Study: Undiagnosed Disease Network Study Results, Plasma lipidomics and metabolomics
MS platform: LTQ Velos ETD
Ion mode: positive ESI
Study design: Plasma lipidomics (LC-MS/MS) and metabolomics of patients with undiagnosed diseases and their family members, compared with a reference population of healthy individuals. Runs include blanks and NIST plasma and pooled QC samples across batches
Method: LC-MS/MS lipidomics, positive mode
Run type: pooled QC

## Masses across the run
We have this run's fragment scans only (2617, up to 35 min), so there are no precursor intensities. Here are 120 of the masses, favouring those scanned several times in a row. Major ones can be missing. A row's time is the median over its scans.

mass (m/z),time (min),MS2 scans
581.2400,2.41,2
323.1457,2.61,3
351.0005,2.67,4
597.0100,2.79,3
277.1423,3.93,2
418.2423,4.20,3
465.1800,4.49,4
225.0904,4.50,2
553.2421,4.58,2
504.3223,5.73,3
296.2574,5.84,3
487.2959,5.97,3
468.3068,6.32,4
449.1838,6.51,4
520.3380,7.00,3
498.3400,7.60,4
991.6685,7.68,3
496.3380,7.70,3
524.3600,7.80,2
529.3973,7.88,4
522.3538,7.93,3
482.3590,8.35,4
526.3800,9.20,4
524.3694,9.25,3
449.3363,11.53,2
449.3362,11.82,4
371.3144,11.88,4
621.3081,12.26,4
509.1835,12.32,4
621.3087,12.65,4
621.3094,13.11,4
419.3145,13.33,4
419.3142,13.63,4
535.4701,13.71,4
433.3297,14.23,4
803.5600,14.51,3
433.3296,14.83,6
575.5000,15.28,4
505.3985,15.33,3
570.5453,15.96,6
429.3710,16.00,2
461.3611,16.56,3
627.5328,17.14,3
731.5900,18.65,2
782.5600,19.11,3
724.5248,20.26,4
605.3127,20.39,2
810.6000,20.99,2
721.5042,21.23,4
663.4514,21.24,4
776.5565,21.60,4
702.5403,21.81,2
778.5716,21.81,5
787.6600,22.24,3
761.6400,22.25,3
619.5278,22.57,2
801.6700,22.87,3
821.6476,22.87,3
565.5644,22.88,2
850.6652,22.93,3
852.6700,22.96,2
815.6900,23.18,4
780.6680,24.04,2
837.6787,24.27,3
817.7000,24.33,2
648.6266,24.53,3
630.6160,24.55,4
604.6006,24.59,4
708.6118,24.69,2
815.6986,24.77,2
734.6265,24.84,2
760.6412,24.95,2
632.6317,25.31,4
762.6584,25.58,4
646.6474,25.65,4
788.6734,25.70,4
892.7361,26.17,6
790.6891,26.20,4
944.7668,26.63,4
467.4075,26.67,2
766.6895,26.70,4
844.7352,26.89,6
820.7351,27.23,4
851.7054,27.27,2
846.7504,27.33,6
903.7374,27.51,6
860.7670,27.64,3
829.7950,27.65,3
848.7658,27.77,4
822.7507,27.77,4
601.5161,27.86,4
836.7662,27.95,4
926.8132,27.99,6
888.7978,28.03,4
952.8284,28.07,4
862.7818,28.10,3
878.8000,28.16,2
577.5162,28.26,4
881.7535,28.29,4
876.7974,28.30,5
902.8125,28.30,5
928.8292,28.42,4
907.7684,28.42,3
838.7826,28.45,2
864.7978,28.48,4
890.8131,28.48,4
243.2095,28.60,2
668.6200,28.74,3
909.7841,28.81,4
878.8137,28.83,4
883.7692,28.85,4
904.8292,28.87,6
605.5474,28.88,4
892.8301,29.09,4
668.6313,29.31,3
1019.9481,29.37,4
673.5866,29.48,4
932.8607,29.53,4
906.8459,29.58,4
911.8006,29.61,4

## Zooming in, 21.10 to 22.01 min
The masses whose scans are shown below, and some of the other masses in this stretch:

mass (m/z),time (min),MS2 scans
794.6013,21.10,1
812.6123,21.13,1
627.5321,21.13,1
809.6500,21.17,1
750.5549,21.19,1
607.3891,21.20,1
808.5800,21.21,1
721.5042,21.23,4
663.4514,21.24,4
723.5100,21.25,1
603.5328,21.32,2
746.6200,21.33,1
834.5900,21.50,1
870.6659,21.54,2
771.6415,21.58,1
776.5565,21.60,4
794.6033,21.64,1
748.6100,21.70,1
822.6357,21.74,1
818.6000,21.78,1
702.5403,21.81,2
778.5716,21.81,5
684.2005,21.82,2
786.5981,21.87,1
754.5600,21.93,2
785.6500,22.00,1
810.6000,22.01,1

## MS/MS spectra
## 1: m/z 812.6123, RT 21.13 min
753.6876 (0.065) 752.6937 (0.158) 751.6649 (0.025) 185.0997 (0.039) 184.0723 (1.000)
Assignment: Fragments are those of a phosphatidylcholine. Mass fits PC 38:3, C46H86NO8P, as [M+H]+.

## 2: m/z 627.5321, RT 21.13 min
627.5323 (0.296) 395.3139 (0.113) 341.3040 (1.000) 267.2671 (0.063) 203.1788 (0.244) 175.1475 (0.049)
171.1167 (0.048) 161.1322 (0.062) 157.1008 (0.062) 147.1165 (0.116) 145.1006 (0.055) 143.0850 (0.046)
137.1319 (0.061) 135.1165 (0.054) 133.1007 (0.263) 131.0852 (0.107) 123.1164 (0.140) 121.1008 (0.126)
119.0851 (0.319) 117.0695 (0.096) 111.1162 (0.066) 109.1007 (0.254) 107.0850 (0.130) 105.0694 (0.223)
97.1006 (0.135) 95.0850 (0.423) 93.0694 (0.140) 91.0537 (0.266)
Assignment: Composition C41H71O4+; not identified further. Likely class: Glycerolipids.

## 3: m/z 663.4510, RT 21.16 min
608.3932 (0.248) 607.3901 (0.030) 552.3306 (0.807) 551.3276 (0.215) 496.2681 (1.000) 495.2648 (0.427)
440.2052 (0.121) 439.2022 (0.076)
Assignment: Assigned product ions: 551.3276 C34H48O4P+, 495.2648 C30H40O4P+. [M+H]+ of C42H63O4P, probably Tris(2,4-di-tert-butylphenyl)phosphate, CC(C)(C)c1ccc(OP(=O)(Oc2ccc(C(C)(C)C)cc2C(C)(C)C)Oc2ccc(C(C)(C)C)cc2C(C)(C)C)c(C(C)(C)C)c1. Some main peaks are unassigned, so the spectrum may be mixed.

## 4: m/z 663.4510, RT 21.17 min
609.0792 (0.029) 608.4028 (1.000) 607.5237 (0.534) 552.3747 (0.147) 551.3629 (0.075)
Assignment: Composition C42H64O4P+; not identified further. This scan alone may not settle the call.

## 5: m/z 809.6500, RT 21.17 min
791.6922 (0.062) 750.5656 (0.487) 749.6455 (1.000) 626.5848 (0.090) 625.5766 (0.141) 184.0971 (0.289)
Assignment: Best ion formula, uncertain: C47H90N2O6P+. This scan alone may not settle the call.

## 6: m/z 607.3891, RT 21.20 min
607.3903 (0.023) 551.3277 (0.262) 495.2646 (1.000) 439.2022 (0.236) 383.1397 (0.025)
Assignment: Precursor loses C4H8 to 551.3277. Likely formula C38H55O4P ([M+H]+, ion C38H56O4P+).
Possible structures for C38H55O4P [M+H]+ (probability): 16% CC(C)(C)c1ccc(OP(=O)(Oc2ccc(C(C)(C)C)cc2C(C)(C)C)Oc2ccc(C(C)(C)C)cc2C(C)(C)C)cc1 (in silico); 4% (2-tert-butylphenyl) bis(2,4-ditert-butylphenyl) phosphate, CC(C)(C)c1ccc(OP(=O)(Oc2ccccc2C(C)(C)C)Oc2ccc(C(C)(C)C)cc2C(C)(C)C)c(C(C)(C)C)c1; 80% none of these

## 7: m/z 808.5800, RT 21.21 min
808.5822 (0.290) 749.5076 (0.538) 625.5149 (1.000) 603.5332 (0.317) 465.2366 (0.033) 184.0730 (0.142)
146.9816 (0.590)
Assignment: Precursor loses C3H9N to 749.5076. Best ion formula, uncertain: C44H84NNaO8P+.

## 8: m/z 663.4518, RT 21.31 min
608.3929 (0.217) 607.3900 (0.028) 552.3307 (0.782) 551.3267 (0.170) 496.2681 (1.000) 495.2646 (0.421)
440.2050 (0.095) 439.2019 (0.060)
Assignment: [M+H]+ of C42H63O4P, probably Tris(2,4-di-tert-butylphenyl)phosphate, CC(C)(C)c1ccc(OP(=O)(Oc2ccc(C(C)(C)C)cc2C(C)(C)C)Oc2ccc(C(C)(C)C)cc2C(C)(C)C)c(C(C)(C)C)c1. Some main peaks are unassigned, so the spectrum may be mixed.

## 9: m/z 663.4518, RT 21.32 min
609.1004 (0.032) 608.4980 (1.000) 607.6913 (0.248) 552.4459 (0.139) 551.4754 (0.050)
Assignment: Composition C42H64O4P+; not identified further. This scan alone may not settle the call. Some main peaks are unassigned, so the spectrum may be mixed.

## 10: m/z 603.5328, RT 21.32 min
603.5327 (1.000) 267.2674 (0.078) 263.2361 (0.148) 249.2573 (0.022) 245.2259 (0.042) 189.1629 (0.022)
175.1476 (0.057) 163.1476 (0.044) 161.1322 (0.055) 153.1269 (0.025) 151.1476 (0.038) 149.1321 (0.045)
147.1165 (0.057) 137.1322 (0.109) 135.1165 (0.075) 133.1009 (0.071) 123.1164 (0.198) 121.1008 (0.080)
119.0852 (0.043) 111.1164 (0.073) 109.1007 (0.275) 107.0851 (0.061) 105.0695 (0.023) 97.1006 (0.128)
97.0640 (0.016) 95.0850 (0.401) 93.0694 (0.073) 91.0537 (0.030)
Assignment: Likely formula C39H72O5 ([M+H-H2O]+, ion C39H71O4+).

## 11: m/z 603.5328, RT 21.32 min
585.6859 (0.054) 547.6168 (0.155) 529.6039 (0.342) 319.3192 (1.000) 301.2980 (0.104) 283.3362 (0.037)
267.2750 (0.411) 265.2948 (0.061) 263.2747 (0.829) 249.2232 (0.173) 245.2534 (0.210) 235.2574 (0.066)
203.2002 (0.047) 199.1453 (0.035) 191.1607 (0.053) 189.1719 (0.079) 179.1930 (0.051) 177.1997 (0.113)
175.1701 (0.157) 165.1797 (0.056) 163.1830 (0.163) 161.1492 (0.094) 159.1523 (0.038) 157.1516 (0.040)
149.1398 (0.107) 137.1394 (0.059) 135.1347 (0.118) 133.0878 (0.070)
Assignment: Composition C39H71O4+; not identified further. This scan alone may not settle the call.

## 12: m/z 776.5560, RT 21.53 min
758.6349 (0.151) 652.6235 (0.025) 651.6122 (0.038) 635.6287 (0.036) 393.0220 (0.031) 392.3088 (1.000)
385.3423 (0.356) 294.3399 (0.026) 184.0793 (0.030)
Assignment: Composition C45H79NO7P+; not identified further. This scan alone may not settle the call.

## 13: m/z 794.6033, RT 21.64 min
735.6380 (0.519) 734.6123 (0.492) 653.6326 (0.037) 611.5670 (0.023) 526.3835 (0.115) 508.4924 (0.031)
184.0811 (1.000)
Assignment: Best ion formula, uncertain: C46H85NO7P+.

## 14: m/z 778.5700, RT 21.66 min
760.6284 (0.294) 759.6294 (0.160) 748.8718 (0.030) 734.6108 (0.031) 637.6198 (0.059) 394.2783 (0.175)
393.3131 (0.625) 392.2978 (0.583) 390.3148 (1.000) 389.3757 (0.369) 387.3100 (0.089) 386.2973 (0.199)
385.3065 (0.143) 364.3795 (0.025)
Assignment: Composition C45H81NO7P+; not identified further. This scan alone may not settle the call.

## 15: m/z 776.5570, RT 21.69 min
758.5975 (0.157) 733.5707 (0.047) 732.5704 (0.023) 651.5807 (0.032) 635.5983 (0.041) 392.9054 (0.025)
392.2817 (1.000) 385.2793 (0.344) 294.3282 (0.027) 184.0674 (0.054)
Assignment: Best ion formula, uncertain: C45H79NO7P+.

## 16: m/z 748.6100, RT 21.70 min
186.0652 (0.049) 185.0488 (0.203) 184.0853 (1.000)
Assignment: Best ion formula, uncertain: C42H85NO7P+. What was isolated is the M+2 isotope of that ion.

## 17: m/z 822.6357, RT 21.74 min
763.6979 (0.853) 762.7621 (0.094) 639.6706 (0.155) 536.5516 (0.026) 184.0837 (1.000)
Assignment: Best ion formula, uncertain: C48H89NO7P+. This scan alone may not settle the call. Some main peaks are unassigned, so the spectrum may be mixed.

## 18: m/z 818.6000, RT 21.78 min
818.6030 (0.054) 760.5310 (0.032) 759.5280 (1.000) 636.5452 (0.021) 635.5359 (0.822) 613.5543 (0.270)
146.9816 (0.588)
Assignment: Fragment formulas: 759.5280 C43H77NaO7P+, 613.5543 C41H73O3+, 146.9816 C2H5NaO4P+. Likely formula C46H86NO7P ([M+Na]+, ion C46H86NNaO7P+). Likely class: Glycerophospholipids.

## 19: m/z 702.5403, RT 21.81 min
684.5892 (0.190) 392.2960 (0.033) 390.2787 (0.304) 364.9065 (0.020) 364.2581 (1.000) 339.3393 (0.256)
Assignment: Composition C39H77NO7P+; not identified further. This scan alone may not settle the call.

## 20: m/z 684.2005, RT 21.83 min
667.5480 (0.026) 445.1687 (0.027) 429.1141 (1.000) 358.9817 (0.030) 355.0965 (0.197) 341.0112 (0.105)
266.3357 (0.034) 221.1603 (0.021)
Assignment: Likely siloxane background ion. This scan alone may not settle the call.

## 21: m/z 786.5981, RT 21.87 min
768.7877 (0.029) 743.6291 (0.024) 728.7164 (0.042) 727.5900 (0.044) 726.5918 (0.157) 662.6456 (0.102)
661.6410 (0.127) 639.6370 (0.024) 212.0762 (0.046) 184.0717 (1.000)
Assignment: phosphatidylcholine; PC 36:2; C44H84NO8P; [M+H]+. Only the total of carbons and double bonds is known.

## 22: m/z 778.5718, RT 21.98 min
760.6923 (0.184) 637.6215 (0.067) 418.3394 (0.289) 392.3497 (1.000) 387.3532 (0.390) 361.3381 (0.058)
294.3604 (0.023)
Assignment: Best ion formula, uncertain: C45H81NO7P+. This scan alone may not settle the call.

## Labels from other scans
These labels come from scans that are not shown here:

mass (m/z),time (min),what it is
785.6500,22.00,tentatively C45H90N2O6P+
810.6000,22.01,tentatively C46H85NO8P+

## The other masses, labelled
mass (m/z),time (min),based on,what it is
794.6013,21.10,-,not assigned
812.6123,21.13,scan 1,"PC 38:3, C46H86NO8P [M+H]+"
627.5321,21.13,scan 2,C41H71O4+
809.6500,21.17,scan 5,tentatively C47H90N2O6P+
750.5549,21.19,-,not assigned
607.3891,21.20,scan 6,probably C38H55O4P [M+H]+
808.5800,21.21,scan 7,tentatively C44H84NNaO8P+
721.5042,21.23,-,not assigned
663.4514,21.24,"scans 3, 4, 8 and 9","likely Tris(2,4-di-tert-butylphenyl)phosphate, C42H63O4P [M+H]+ (the spectrum may be mixed), usually a lab contaminant"
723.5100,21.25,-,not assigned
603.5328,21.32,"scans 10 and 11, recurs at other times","probably C39H72O5 [M+H-H2O]+ (perhaps background, or a peak's tail)"
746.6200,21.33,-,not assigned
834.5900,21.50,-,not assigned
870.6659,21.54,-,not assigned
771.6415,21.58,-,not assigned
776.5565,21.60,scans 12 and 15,probably C45H79NO7P+
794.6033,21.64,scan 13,tentatively C46H85NO7P+
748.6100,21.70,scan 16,perhaps an isotope peak of C42H85NO7P+
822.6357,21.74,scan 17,tentatively C48H89NO7P+ (the spectrum may be mixed)
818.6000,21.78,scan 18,probably C46H86NO7P [M+Na]+
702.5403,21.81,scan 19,probably C39H77NO7P+
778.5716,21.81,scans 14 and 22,probably C45H81NO7P+
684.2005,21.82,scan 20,probably a siloxane background ion
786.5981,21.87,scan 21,"PC 36:2, C44H84NO8P [M+H]+"
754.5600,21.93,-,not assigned